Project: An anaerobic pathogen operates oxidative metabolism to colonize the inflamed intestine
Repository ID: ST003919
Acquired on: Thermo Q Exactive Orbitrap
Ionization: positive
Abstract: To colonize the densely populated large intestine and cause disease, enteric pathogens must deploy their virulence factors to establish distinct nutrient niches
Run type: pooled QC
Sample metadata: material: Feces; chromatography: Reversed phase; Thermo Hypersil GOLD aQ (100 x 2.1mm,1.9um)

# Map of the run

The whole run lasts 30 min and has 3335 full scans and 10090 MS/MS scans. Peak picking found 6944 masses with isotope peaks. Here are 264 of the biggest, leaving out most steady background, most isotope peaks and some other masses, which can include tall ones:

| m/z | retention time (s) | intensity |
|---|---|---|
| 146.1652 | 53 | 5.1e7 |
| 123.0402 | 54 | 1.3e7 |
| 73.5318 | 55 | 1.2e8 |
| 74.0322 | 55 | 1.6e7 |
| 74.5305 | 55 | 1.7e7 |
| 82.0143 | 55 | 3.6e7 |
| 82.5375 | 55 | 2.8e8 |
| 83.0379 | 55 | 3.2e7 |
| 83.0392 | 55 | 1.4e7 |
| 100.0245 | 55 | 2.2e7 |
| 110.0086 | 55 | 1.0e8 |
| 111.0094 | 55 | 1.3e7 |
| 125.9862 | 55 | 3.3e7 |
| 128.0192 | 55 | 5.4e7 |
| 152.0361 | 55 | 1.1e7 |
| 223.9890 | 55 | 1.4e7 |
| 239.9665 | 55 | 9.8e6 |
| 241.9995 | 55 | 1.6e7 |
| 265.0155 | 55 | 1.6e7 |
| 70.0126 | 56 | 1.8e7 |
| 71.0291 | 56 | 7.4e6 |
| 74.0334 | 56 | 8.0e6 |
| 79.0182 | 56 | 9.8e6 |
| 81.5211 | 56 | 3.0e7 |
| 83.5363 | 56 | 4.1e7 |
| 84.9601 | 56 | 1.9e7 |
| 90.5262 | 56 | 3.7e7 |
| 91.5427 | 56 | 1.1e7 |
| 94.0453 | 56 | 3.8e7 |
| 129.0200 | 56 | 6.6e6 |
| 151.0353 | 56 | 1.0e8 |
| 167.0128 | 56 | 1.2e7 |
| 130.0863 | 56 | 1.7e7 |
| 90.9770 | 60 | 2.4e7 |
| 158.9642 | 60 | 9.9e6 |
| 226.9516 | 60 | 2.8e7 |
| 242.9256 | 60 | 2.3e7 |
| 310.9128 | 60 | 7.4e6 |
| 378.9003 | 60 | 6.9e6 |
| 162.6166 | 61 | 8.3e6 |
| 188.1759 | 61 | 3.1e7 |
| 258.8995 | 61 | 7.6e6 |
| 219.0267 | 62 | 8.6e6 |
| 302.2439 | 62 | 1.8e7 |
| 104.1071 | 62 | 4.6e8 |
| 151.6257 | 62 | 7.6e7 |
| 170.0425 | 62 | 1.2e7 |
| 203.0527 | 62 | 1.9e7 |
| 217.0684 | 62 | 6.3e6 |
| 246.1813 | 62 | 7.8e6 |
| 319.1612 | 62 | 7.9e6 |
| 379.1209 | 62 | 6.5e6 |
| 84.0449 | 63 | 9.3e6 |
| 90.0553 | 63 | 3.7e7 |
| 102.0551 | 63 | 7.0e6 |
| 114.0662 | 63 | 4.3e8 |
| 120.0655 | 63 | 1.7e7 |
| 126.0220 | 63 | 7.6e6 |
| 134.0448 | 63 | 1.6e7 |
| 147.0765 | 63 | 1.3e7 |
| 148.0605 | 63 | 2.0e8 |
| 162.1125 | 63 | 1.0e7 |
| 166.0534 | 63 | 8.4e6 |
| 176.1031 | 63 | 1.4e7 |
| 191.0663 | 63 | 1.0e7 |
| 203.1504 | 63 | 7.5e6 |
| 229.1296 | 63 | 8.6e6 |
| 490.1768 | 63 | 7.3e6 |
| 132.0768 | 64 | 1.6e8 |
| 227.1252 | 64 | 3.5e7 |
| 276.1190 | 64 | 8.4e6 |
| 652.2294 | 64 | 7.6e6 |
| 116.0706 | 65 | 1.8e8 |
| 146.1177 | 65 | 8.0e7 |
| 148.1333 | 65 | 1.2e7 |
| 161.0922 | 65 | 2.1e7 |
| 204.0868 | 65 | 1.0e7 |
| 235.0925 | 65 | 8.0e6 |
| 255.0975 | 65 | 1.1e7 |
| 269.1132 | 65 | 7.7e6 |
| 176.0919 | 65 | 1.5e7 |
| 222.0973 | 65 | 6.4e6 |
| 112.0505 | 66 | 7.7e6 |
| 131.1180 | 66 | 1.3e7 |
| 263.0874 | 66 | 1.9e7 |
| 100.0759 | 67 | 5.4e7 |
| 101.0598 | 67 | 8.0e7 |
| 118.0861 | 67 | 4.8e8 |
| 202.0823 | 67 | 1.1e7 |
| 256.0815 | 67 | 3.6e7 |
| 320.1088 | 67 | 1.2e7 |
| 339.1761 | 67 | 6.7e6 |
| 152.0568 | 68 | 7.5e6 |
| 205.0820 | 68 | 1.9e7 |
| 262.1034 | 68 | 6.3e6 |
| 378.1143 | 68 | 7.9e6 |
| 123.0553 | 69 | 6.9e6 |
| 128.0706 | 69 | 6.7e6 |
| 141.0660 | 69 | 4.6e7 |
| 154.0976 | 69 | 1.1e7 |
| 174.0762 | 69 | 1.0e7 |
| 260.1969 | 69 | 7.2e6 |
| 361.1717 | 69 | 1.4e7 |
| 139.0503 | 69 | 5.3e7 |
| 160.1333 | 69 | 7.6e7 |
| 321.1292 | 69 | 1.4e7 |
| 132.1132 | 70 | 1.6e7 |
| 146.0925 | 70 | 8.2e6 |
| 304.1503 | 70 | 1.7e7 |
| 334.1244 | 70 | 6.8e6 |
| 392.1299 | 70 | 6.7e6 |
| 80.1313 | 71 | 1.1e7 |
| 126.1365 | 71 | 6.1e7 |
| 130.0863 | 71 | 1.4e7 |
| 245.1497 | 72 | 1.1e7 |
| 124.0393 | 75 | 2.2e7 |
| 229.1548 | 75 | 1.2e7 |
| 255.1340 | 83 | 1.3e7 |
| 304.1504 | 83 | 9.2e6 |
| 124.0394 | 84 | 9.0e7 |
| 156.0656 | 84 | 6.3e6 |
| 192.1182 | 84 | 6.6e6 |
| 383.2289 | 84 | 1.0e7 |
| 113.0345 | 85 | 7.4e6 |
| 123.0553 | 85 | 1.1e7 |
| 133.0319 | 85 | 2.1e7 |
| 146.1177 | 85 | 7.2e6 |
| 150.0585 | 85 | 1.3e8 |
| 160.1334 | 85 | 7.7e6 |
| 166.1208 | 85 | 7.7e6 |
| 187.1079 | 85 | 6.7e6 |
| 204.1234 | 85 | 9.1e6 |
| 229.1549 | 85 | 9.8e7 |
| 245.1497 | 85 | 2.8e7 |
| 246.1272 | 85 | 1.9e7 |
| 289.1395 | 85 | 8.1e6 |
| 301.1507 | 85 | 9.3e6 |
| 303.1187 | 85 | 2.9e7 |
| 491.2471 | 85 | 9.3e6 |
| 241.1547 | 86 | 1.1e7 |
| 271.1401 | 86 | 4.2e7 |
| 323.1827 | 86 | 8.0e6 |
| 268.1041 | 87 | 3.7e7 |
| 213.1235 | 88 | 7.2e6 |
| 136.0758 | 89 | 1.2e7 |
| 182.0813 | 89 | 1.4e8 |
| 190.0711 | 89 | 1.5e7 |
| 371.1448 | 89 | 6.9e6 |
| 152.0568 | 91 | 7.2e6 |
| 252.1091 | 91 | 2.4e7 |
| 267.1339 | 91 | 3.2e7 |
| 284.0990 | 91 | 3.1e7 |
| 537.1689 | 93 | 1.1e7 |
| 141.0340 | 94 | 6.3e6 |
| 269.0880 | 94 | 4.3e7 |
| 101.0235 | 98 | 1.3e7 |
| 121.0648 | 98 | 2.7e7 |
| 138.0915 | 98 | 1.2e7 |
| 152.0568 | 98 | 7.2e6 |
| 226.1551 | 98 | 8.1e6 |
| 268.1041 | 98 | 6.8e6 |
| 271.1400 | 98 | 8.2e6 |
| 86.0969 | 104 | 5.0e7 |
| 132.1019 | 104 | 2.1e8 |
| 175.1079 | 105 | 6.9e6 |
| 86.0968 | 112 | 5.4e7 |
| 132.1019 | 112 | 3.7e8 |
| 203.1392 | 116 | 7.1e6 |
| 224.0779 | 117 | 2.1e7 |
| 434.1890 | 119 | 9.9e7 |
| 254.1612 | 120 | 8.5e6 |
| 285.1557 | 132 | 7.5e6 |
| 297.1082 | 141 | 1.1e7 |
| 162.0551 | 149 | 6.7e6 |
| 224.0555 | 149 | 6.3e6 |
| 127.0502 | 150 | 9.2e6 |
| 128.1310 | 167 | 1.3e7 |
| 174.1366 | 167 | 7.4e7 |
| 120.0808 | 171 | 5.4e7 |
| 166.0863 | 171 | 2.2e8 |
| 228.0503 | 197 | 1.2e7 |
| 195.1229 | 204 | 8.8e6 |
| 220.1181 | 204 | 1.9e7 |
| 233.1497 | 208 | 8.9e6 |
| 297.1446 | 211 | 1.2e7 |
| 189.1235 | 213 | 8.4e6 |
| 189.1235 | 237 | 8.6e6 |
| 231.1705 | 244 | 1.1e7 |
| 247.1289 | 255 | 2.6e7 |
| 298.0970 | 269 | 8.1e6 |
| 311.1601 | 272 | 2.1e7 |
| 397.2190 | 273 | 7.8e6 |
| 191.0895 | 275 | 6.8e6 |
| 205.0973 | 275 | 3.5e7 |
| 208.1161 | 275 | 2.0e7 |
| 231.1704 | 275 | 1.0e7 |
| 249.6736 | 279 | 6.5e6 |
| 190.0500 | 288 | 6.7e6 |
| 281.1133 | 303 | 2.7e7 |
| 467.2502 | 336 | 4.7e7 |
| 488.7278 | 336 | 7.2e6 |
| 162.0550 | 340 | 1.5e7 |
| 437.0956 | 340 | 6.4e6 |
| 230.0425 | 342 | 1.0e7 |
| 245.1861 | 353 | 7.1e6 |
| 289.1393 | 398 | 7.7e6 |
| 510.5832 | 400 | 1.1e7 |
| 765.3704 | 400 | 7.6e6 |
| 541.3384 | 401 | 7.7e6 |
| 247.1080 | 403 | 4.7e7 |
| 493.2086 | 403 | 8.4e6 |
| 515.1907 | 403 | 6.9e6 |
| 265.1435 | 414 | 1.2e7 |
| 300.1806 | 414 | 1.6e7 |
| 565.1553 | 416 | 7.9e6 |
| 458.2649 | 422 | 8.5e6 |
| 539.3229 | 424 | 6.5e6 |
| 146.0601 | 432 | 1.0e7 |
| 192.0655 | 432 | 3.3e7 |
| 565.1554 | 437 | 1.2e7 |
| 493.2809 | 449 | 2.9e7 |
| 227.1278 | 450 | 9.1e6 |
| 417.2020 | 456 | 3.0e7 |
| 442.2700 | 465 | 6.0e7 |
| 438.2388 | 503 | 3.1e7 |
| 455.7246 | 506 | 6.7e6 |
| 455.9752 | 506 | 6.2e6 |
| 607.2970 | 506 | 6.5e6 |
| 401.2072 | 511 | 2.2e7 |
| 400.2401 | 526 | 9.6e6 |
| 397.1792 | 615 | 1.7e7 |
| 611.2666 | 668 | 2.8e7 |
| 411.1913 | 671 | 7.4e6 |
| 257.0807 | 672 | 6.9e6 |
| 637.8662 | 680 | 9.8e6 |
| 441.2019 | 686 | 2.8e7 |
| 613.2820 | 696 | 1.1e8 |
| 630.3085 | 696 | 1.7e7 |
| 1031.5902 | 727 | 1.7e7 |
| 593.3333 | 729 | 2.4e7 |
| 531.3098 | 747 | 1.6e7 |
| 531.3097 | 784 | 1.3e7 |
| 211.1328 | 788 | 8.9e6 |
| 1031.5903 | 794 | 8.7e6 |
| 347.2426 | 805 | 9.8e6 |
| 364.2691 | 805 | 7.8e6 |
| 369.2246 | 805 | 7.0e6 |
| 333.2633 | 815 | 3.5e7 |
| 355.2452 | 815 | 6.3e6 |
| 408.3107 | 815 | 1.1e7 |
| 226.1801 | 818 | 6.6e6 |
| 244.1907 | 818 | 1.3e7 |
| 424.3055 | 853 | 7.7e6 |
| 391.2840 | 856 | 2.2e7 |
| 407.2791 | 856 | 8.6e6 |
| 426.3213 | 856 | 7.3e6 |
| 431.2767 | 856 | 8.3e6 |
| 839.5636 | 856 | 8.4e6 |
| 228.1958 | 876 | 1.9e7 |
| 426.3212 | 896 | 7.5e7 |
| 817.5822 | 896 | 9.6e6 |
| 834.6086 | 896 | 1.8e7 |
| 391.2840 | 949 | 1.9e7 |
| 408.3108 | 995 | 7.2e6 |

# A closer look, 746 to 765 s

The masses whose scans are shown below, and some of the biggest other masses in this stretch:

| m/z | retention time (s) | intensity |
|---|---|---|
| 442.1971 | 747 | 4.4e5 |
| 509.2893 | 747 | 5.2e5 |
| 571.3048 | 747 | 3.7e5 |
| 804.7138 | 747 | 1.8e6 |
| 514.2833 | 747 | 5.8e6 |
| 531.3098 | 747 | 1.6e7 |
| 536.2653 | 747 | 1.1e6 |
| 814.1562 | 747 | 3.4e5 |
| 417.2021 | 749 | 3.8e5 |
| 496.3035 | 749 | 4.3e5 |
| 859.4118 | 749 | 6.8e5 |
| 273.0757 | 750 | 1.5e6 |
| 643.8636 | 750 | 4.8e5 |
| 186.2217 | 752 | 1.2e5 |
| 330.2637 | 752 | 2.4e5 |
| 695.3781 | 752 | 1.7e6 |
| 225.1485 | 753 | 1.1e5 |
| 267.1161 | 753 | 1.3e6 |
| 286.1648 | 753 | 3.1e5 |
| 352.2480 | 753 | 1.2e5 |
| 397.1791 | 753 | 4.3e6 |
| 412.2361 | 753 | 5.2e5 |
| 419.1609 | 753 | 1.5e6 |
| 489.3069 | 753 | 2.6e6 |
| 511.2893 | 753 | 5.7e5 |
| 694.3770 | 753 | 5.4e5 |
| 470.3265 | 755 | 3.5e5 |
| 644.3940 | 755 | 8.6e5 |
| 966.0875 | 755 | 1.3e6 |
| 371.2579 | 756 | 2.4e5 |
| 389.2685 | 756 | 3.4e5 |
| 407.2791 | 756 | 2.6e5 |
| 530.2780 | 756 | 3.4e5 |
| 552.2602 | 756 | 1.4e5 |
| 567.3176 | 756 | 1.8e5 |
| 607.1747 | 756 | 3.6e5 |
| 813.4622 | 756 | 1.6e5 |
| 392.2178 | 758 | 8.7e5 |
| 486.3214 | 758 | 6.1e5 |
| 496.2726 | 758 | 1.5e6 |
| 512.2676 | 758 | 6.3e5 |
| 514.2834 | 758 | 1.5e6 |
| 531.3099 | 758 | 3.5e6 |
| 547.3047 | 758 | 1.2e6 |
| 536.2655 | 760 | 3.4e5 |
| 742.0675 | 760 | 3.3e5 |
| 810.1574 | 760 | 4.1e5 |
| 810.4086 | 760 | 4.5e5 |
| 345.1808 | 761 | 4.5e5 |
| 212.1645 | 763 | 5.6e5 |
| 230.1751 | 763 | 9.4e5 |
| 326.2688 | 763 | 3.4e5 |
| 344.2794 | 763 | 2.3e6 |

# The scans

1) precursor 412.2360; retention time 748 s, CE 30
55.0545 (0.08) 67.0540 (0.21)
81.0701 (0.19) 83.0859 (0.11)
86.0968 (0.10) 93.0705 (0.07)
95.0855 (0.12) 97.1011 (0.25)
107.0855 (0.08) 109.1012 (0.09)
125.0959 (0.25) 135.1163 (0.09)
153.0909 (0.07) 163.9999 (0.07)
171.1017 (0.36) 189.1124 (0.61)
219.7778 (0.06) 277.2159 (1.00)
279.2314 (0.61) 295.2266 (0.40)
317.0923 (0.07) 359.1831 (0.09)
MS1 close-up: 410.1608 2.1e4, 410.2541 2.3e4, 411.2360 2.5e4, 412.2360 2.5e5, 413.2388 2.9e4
Tentative composition C18H38NO7S+. Estimated probability 0.72.
Peak assignments: 189.1124 = C9H17O4+; 171.1017 = C9H15O3+; 153.0909 = C9H13O2+; 135.1163 = C10H15+; 125.0959 = C8H13O+; 109.1012 = C8H13+; 107.0855 = C8H11+; 97.1011 = C7H13+; 95.0855 = C7H11+; 93.0705 = C7H9+; 83.0859 = C6H11+; 81.0701 = C6H9+; 67.0540 = C5H7+; 55.0545 = C4H7+

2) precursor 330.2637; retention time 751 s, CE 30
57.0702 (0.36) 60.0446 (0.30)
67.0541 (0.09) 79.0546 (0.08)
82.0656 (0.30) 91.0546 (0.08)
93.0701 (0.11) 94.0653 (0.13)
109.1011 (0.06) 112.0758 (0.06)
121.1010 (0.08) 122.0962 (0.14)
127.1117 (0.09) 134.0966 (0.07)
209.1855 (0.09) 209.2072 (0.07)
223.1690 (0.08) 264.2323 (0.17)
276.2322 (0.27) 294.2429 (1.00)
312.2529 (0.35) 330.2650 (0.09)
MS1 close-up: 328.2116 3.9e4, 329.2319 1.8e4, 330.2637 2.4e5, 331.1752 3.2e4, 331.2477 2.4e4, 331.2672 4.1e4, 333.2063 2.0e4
Likely formula C18H35NO4 ([M+H]+, ion C18H36NO4+). Estimated probability 0.96.
Peak assignments: 330.2650 = C18H36NO4+ precursor; 312.2529 = C18H34NO3+ (H2O lost); 294.2429 = C18H32NO2+ (2 H2O lost); 276.2322 = C18H30NO+ (3 H2O lost); 264.2323 = C17H30NO+; 134.0966 = C9H12N+; 127.1117 = C8H15O+; 122.0962 = C8H12N+; 121.1010 = C9H13+; 112.0758 = C6H10NO+; 109.1011 = C8H13+; 94.0653 = C6H8N+; 93.0701 = C7H9+; 91.0546 = C7H7+; 82.0656 = C5H8N+; 79.0546 = C6H7+; 67.0541 = C5H7+; 60.0446 = C2H6NO+; 57.0702 = C4H9+

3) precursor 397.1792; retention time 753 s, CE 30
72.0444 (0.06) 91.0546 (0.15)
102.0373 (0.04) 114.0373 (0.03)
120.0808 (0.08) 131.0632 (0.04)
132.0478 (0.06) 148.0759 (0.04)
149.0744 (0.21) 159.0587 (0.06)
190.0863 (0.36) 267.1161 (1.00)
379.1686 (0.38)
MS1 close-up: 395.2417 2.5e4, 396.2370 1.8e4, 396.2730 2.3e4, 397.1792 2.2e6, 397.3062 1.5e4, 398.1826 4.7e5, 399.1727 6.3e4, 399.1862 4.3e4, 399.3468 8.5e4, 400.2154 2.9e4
Likely formula C19H28N2O5S ([M+H]+, ion C19H29N2O5S+). Estimated probability 0.98.
Possible structures for C19H28N2O5S [M+H]+ (probability): CC(C)(CO)C(O)C(=O)NCCC(=O)NCCSC(=O)Cc1ccccc1 (in silico), p=0.24; none of these, p=0.76
Peak assignments: 379.1686 = C19H27N2O4S+ (H2O lost); 267.1161 = C13H19N2O2S+ (C6H10O3 lost); 190.0863 = C11H12NO2+; 159.0587 = C6H11N2OS+; 149.0744 = C5H13N2OS+; 132.0478 = C5H10NOS+; 131.0632 = C5H11N2S+; 120.0808 = C8H10N+; 102.0373 = C4H8NS+; 91.0546 = C7H7+; 72.0444 = C3H6NO+

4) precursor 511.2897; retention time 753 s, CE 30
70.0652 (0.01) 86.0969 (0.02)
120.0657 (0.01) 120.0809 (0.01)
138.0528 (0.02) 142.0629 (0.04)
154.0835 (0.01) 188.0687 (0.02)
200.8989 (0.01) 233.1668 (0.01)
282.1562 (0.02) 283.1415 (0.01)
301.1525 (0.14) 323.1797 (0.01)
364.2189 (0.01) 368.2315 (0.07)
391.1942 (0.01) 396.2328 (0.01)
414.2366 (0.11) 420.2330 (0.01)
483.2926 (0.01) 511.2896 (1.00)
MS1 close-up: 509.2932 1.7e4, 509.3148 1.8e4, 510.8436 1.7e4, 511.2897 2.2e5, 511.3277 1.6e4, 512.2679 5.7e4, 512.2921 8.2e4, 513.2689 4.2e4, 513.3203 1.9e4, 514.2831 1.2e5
Likely formula C26H40N4O5 ([M+Na]+, ion C26H40N4NaO5+). Estimated probability 0.99.
Peak assignments: 511.2896 = C26H40N4NaO5+ precursor; 414.2366 = C21H33N3NaO4+ (C5H7NO lost); 391.1942 = C17H28N4NaO5+ (C9H12 lost); 368.2315 = C20H31N3NaO2+ (C6H9NO3 lost); 301.1525 = C15H22N2NaO3+; 283.1415 = C15H20N2NaO2+; 188.0687 = C9H11NNaO2+; 154.0835 = C6H13NNaO2+; 142.0629 = C8H9NNa+; 138.0528 = C5H9NNaO2+; 120.0809 = C8H10N+; 120.0657 = C4H10NO3+; 86.0969 = C5H12N+; 70.0652 = C4H8N+

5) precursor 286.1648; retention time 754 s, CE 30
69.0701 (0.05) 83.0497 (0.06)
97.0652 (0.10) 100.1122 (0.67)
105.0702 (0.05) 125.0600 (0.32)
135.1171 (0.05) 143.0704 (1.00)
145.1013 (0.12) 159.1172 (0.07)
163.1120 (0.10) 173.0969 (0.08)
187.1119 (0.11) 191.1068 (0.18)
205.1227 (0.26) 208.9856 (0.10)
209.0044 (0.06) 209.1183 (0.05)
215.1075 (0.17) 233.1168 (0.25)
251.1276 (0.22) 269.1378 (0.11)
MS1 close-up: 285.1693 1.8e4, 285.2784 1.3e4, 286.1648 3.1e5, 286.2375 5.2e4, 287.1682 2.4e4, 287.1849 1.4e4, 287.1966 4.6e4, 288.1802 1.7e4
Ion formula C14H24NO5+; adduct and structure open. Estimated probability 1.00.
Peak assignments: 269.1378 = C14H21O5+ (NH3 lost); 251.1276 = C14H19O4+ (H2O + NH3 lost); 233.1168 = C14H17O3+ (2 H2O + NH3 lost); 215.1075 = C14H15O2+; 209.1183 = C12H17O3+ (C2H7NO2 lost); 205.1227 = C13H17O2+; 191.1068 = C12H15O2+; 187.1119 = C13H15O+; 173.0969 = C12H13O+; 163.1120 = C11H15O+ (C3H9NO4 lost); 159.1172 = C12H15+; 145.1013 = C11H13+; 143.0704 = C7H11O3+ (C7H13NO2 lost); 135.1171 = C10H15+ (C4H9NO5 lost); 125.0600 = C7H9O2+ (C7H15NO3 lost); 105.0702 = C8H9+ (C6H15NO5 lost); 97.0652 = C6H9O+ (C8H15NO4 lost); 83.0497 = C5H7O+; 69.0701 = C5H9+

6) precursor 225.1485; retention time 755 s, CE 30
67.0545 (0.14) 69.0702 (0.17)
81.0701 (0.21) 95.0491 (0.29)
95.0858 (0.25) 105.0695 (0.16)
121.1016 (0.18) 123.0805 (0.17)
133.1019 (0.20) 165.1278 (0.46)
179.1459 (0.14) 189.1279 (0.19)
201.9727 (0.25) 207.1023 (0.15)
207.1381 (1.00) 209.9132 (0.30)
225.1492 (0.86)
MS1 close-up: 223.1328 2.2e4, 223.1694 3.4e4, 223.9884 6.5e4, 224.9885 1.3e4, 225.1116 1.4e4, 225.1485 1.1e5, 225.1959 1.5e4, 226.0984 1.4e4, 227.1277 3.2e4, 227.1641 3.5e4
Likely formula C13H20O3 ([M+H]+, ion C13H21O3+). Estimated probability 0.70.
Peak assignments: 225.1492 = C13H21O3+ precursor; 207.1381 = C13H19O2+ (H2O lost); 189.1279 = C13H17O+ (2 H2O lost); 165.1278 = C11H17O+ (C2H4O2 lost); 133.1019 = C10H13+ (C3H8O3 lost); 123.0805 = C8H11O+ (C5H10O2 lost); 121.1016 = C9H13+ (C4H8O3 lost); 105.0695 = C8H9+ (C5H12O3 lost); 95.0858 = C7H11+ (C6H10O3 lost); 95.0491 = C6H7O+ (C7H14O2 lost); 81.0701 = C6H9+ (C7H12O3 lost); 69.0702 = C5H9+ (C8H12O3 lost); 67.0545 = C5H7+ (C8H14O3 lost)

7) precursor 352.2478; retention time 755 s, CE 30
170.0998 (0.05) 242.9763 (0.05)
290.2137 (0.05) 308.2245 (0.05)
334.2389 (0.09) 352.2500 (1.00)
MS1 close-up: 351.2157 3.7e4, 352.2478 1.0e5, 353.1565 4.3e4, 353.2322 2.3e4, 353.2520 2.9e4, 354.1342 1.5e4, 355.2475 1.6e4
Tentative composition C20H34NO4+. A better scan would help confirm this.

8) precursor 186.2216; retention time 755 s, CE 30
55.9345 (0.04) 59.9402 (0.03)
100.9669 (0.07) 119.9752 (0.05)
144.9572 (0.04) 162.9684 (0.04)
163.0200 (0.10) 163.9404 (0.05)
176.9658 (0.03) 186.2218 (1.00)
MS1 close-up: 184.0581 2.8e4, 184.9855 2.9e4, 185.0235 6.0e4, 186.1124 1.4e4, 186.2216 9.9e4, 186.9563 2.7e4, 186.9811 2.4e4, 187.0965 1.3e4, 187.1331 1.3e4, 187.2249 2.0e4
Tentative composition C12H28N+.

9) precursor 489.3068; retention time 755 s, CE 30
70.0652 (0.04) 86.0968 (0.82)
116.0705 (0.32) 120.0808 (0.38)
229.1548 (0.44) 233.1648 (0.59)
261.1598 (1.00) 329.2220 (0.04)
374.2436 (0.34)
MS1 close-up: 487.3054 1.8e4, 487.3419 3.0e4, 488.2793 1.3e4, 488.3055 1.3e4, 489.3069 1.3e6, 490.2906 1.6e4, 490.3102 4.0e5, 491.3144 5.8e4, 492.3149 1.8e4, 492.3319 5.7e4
Elutes with scan 4, and the two masses fit one molecule, C26H40N4O5, as [M+Na]+ there and [M+H]+ here. That would make the ion C26H41N4O5+.
Possible structures for C26H40N4O5 [M+H]+ (probability): CCC(C)C(N)C(=O)NC(Cc1ccccc1)C(=O)NC(C(=O)N1CCCC1C(=O)O)C(C)CC (in silico), p=0.09; CCC(C)C(N)C(=O)NC(Cc1ccccc1)C(=O)NC(CC(C)C)C(=O)N1CCCC1C(=O)O (in silico), p=0.03; CCC(C)C(NC(=O)C(Cc1ccccc1)NC(=O)C(N)CC(C)C)C(=O)N1CCCC1C(=O)O (in silico), p=0.03; none of these, p=0.85
Peak assignments: 374.2436 = C21H32N3O3+ (C5H9NO2 lost); 329.2220 = C20H29N2O2+ (C6H12N2O3 lost); 261.1598 = C15H21N2O2+; 233.1648 = C14H21N2O+; 229.1548 = C11H21N2O3+; 120.0808 = C8H10N+; 116.0705 = C5H10NO2+; 86.0968 = C5H12N+

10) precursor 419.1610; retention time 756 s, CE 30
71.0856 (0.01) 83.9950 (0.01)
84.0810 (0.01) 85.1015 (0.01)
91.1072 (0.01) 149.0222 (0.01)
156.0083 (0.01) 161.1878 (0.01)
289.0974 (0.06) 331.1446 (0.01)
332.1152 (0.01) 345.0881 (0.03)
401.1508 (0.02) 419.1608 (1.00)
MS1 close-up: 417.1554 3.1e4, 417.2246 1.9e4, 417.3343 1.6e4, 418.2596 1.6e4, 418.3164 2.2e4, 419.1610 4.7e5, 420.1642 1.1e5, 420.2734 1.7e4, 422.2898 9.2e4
Comes out with scan 3, and the two masses fit one molecule, C19H28N2O5S, as [M+H]+ there and [M+Na]+ here. So this ion is probably C19H28N2NaO5S+.
Possible structures for C19H28N2O5S [M+Na]+ (probability): CC(C)(CO)C(O)C(=O)NCCC(=O)NCCSC(=O)Cc1ccccc1 (in silico), p=0.17; none of these, p=0.83
Peak assignments: 419.1608 = C19H28N2NaO5S+ precursor; 401.1508 = C19H26N2NaO4S+ (H2O lost); 345.0881 = C15H18N2NaO4S+ (C4H10O lost); 331.1446 = C16H24N2NaO2S+ (C3H4O3 lost); 289.0974 = C13H18N2NaO2S+ (C6H10O3 lost); 85.1015 = C6H13+; 84.0810 = C5H10N+; 83.9950 = C2N2O2+•; 71.0856 = C5H11+

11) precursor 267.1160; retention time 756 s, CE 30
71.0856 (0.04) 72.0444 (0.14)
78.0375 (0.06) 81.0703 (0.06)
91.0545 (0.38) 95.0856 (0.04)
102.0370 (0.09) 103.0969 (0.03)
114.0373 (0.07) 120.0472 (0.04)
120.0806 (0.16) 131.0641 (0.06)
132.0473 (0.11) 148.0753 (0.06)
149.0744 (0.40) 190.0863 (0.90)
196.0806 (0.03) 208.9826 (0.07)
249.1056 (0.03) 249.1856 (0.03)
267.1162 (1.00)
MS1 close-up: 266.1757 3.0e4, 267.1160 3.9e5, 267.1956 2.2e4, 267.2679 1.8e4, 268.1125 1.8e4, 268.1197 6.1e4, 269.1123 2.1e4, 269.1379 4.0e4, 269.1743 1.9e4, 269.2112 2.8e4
Appears at about the same time as scan 3, whose fragments include this mass, so it may be a piece broken off in the ion source. From this scan alone: Ion formula C13H19N2O2S+; adduct and structure open. Estimated probability 1.00.
Peak assignments: 267.1162 = C13H19N2O2S+ precursor; 190.0863 = C11H12NO2+ (C2H7NS lost); 149.0744 = C5H13N2OS+ (C8H6O lost); 148.0753 = C9H10NO+ (C4H9NOS lost); 132.0473 = C5H10NOS+ (C8H9NO lost); 131.0641 = C5H11N2S+ (C8H8O2 lost); 120.0806 = C8H10N+ (C5H9NO2S lost); 120.0472 = C4H10NOS+ (C9H9NO lost); 114.0373 = C5H8NS+ (C8H11NO2 lost); 102.0370 = C4H8NS+ (C9H11NO2 lost); 95.0856 = C7H11+ (C6H8N2O2S lost); 91.0545 = C7H7+ (C6H12N2O2S lost); 81.0703 = C6H9+ (C7H10N2O2S lost); 78.0375 = C2H8NS+ (C11H11NO2 lost); 72.0444 = C3H6NO+ (C10H13NOS lost); 71.0856 = C5H11+ (C8H8N2O2S lost)

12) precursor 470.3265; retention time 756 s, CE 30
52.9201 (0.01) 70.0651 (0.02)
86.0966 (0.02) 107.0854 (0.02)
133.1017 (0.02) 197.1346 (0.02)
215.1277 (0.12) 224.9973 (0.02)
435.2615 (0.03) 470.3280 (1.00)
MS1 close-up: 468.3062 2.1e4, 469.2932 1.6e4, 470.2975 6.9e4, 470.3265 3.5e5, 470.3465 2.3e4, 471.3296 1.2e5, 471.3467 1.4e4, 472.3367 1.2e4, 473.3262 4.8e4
Tentative composition C29H44NO4+. Estimated probability 0.51.
Peak assignments: 470.3280 = C29H44NO4+ precursor; 215.1277 = C11H19O4+; 133.1017 = C10H13+; 107.0854 = C8H11+; 86.0966 = C5H12N+; 70.0651 = C4H8N+

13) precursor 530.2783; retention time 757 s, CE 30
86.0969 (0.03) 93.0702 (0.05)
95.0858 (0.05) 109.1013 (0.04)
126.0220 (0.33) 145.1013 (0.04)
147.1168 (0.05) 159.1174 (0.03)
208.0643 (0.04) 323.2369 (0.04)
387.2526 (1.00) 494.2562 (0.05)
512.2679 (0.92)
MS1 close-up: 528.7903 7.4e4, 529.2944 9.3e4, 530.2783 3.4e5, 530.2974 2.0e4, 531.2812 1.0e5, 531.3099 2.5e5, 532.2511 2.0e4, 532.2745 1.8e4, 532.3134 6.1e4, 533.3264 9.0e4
Tentative composition C26H44NO8S+. Estimated probability 0.88.
Peak assignments: 512.2679 = C26H42NO7S+ (H2O lost); 494.2562 = C26H40NO6S+ (2 H2O lost); 387.2526 = C24H35O4+; 323.2369 = C23H31O+; 147.1168 = C11H15+; 126.0220 = C2H8NO3S+; 109.1013 = C8H13+; 95.0858 = C7H11+; 93.0702 = C7H9+

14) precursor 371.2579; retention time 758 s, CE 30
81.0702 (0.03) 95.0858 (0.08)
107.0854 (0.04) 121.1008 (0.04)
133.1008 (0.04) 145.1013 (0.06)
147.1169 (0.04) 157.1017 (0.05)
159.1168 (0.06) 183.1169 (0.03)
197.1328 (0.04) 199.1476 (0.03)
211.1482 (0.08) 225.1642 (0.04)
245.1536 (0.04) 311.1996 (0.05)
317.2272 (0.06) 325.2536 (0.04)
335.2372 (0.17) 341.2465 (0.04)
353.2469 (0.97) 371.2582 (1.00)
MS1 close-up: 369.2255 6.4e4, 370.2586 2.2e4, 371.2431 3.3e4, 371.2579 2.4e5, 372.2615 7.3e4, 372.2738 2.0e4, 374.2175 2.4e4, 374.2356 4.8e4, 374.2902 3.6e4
Ion formula C24H35O3+; adduct and structure open. Estimated probability 1.00. Class: Steroids and steroid derivatives.
Peak assignments: 371.2582 = C24H35O3+ precursor; 353.2469 = C24H33O2+ (H2O lost); 335.2372 = C24H31O+ (2 H2O lost); 325.2536 = C23H33O+ (CH2O2 lost); 317.2272 = C24H29+ (3 H2O lost); 211.1482 = C16H19+ (C8H16O3 lost); 197.1328 = C15H17+ (C9H18O3 lost); 159.1168 = C12H15+; 157.1017 = C12H13+; 147.1169 = C11H15+; 145.1013 = C11H13+; 95.0858 = C7H11+

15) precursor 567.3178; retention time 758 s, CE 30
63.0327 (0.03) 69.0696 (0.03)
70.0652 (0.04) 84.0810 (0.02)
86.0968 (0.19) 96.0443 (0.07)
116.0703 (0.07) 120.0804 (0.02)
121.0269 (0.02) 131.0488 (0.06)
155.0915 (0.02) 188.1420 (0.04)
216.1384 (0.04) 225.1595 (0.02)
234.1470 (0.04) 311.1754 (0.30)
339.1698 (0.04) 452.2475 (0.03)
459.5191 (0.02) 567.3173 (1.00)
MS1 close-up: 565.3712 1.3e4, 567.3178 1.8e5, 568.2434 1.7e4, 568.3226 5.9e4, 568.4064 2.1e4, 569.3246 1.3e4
By mass alone: 120.0804 C8H10N+, 116.0703 C5H10NO2+, 96.0443 C5H6NO+, 86.0968 C5H12N+, 84.0810 C5H10N+, 70.0652 C4H8N+, 69.0696 C5H9+. Ranked ion formulas (unconfirmed): C31H43N4O6+ 0.23. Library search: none.

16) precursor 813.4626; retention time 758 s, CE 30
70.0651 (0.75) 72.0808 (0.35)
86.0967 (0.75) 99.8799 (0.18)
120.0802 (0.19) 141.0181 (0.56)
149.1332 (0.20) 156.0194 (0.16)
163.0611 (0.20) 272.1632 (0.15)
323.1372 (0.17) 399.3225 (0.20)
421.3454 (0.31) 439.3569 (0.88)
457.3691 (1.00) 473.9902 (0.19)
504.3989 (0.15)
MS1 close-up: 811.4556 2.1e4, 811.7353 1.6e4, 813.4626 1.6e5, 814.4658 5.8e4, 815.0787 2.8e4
By mass alone: 149.1332 C11H17+, 86.0967 C5H12N+, 72.0808 C4H10N+, 70.0651 C4H8N+. No confident formula. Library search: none.

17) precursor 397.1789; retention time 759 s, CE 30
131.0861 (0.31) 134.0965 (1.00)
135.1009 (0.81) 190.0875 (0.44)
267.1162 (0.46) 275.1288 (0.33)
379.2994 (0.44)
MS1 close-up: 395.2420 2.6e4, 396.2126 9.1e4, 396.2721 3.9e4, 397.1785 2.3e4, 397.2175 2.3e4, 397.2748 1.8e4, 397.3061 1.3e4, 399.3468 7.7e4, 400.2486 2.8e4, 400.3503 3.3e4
Likely formula C19H28N2O5S ([M+H]+, ion C19H29N2O5S+). A better scan would help confirm this. Estimated probability 0.91. The spectrum may be mixed.
Possible structures for C19H28N2O5S [M+H]+ (probability): CC(C)(CO)C(O)C(=O)NCCC(=O)NCCSC(=O)Cc1ccccc1 (in silico), p=0.19; none of these, p=0.81
Peak assignments: 275.1288 = C16H19O4+ (C3H10N2OS lost); 267.1162 = C13H19N2O2S+ (C6H10O3 lost); 135.1009 = C6H15O3+; 134.0965 = C9H12N+; 131.0861 = C10H11+

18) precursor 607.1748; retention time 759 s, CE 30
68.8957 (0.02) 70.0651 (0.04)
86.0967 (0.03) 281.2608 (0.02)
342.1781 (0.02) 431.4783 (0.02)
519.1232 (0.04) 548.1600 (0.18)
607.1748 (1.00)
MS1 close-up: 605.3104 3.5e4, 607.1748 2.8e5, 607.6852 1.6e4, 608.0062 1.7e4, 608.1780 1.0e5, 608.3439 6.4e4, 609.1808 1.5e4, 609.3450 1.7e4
By mass alone: 86.0967 C5H12N+, 70.0651 C4H8N+. Ranked ion formulas (unconfirmed): C31H31N2O9S+ 0.16. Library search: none.

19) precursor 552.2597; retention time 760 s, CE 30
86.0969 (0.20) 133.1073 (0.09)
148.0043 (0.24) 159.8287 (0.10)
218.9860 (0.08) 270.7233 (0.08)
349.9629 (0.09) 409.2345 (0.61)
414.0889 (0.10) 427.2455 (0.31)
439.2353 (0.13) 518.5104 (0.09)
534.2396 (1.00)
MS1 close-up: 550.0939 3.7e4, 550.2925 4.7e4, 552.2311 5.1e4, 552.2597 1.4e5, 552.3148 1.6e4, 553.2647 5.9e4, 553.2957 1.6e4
Tentative composition C26H43NNaO8S+. This ion alone may not settle the call. Estimated probability 0.86.
Peak assignments: 439.2353 = C20H39O8S+ (C6H4NNa lost); 427.2455 = C24H36NaO5+ (C2H7NO3S lost); 148.0043 = C2H7NNaO3S+; 86.0969 = C5H12N+

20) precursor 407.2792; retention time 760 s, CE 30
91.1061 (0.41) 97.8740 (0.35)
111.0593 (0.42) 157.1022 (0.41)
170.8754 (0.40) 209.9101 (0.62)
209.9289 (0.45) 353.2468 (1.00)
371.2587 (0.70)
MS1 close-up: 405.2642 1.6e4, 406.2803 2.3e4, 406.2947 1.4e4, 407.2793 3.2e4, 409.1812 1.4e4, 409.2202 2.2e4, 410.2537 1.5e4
Tentative composition C24H39O5+.

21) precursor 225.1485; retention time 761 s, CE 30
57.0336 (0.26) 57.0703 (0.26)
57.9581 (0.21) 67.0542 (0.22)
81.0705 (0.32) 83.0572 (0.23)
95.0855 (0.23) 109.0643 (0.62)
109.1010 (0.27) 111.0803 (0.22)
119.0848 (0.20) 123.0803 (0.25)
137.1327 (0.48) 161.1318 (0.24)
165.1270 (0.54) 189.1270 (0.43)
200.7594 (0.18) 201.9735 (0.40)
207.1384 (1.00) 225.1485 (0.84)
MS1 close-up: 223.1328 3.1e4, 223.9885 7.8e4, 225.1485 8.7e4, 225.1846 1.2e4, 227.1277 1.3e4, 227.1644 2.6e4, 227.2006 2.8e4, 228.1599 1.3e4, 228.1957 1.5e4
Ion formula C13H21O3+; adduct and structure open. Estimated probability 1.00.
Peak assignments: 225.1485 = C13H21O3+ precursor; 207.1384 = C13H19O2+ (H2O lost); 189.1270 = C13H17O+ (2 H2O lost); 165.1270 = C11H17O+ (C2H4O2 lost); 161.1318 = C12H17+ (CH2O2 + H2O lost); 137.1327 = C10H17+ (C3H4O3 lost); 123.0803 = C8H11O+ (C5H10O2 lost); 119.0848 = C9H11+ (C4H10O3 lost); 111.0803 = C7H11O+ (C6H10O2 lost); 109.1010 = C8H13+ (C5H8O3 lost); 109.0643 = C7H9O+ (C6H12O2 lost); 95.0855 = C7H11+ (C6H10O3 lost); 81.0705 = C6H9+ (C7H12O3 lost); 67.0542 = C5H7+ (C8H14O3 lost); 57.0703 = C4H9+ (C9H12O3 lost); 57.0336 = C3H5O+ (C10H16O2 lost)

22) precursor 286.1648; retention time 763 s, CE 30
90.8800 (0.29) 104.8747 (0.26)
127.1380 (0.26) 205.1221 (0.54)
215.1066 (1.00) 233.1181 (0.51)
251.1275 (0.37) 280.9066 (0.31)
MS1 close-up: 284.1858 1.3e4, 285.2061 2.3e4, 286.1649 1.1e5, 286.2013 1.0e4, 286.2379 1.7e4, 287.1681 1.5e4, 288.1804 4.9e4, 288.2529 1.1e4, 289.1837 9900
Tentative composition C14H24NO5+. Estimated probability 0.85.
Peak assignments: 251.1275 = C14H19O4+ (H2O + NH3 lost); 233.1181 = C14H17O3+ (2 H2O + NH3 lost); 215.1066 = C14H15O2+; 205.1221 = C13H17O2+

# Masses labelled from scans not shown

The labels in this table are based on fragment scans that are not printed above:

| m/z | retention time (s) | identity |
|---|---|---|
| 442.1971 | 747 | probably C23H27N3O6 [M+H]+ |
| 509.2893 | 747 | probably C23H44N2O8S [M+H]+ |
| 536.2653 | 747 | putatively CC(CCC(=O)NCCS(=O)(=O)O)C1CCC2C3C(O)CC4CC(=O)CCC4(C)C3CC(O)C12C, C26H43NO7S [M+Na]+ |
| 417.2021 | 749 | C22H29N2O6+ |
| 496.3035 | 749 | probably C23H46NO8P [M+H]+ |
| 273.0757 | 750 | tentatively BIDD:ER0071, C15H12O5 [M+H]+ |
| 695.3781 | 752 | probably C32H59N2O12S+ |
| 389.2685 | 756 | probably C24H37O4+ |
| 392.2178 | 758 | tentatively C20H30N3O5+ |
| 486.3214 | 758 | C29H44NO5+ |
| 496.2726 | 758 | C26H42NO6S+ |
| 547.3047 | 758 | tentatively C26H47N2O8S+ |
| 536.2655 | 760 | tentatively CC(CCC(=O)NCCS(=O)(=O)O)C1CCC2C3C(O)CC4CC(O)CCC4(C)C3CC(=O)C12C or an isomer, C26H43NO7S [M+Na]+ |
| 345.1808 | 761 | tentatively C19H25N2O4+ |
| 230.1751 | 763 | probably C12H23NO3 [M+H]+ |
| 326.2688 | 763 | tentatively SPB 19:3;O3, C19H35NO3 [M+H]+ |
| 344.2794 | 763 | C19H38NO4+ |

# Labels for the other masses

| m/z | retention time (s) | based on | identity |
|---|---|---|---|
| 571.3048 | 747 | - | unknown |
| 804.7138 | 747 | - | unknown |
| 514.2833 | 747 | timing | probably [M+H]+ of the molecule that gives 536.2653 (C26H43NO7S) |
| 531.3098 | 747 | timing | probably [M+NH4]+ of the molecule that gives 536.2653 (C26H43NO7S) |
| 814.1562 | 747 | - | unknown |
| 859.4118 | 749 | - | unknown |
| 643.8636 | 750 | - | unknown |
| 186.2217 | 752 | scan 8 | tentatively C12H28N+ |
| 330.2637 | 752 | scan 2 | probably C18H35NO4 [M+H]+ |
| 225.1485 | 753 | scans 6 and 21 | probably C13H20O3 [M+H]+ |
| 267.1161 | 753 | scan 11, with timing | C13H19N2O2S+, probably an in-source fragment of the molecule that gives 397.1791 (C19H28N2O5S) |
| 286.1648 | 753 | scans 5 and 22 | C14H24NO5+ |
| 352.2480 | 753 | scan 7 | tentatively C20H34NO4+ |
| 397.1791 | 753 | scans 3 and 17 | probably C19H28N2O5S [M+H]+ |
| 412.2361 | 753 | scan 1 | tentatively C18H38NO7S+ |
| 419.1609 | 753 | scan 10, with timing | probably [M+Na]+ of the molecule that gives 397.1791 (C19H28N2O5S) |
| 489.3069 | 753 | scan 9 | probably C26H40N4O5 [M+H]+ |
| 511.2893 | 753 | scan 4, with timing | probably [M+Na]+ of the molecule that gives 489.3069 (C26H40N4O5) |
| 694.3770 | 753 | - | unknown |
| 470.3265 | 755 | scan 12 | tentatively C29H44NO4+ |
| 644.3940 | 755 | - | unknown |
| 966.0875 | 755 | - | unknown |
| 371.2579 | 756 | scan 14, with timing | C24H35O3+, probably an in-source fragment of the molecule that gives 407.2791 (tentatively C24H39O5+) |
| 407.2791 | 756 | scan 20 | tentatively C24H39O5+ |
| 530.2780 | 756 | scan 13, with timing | probably [M+H]+ of the molecule that gives 547.3047 (tentatively C26H43NO8S) |
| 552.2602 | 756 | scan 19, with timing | probably [M+Na]+ of the molecule that gives 547.3047 (tentatively C26H43NO8S) |
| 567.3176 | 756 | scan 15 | unknown |
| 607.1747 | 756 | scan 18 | unknown |
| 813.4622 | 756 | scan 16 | unknown |
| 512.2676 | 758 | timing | probably [M+H-H2O]+ of the molecule that gives 547.3047 (tentatively C26H43NO8S) |
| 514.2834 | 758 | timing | probably [M+H]+ of the molecule that gives 536.2655 (C26H43NO7S) |
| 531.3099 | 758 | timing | probably [M+NH4]+ of the molecule that gives 536.2655 (C26H43NO7S) |
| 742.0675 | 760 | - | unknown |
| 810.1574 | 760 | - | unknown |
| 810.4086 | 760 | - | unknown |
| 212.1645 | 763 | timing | probably [M+H-H2O]+ of the molecule that gives 230.1751 (C12H23NO3) |

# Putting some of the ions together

- At 747 s, 3 masses probably come from one molecule, putatively CC(CCC(=O)NCCS(=O)(=O)O)C1CCC2C3C(O)CC4CC(=O)CCC4(C)C3CC(O)C12C (C26H43NO7S): 536.2653 [M+Na]+, 514.2833 [M+H]+ and 531.3098 [M+NH4]+.
- At 753 s, 3 masses probably come from one molecule, C19H28N2O5S: 397.1791 [M+H]+, 419.1609 [M+Na]+ and 267.1161 fragment.
- At 753 s, 2 masses probably come from one molecule, C26H40N4O5: 489.3069 [M+H]+ and 511.2893 [M+Na]+.
- At 758 s, 4 masses probably come from one molecule, C26H43NO8S: 547.3047 [M+NH4]+, 530.2780 [M+H]+, 552.2602 [M+Na]+ and 512.2676 [M+H-H2O]+.
- At 760 s, 3 masses probably come from one molecule, tentatively CC(CCC(=O)NCCS(=O)(=O)O)C1CCC2C3C(O)CC4CC(O)CCC4(C)C3CC(=O)C12C or an isomer (C26H43NO7S): 536.2655 [M+Na]+, 514.2834 [M+H]+ and 531.3099 [M+NH4]+.
- At 763 s, 2 masses probably come from one molecule, C12H23NO3: 230.1751 [M+H]+ and 212.1645 [M+H-H2O]+.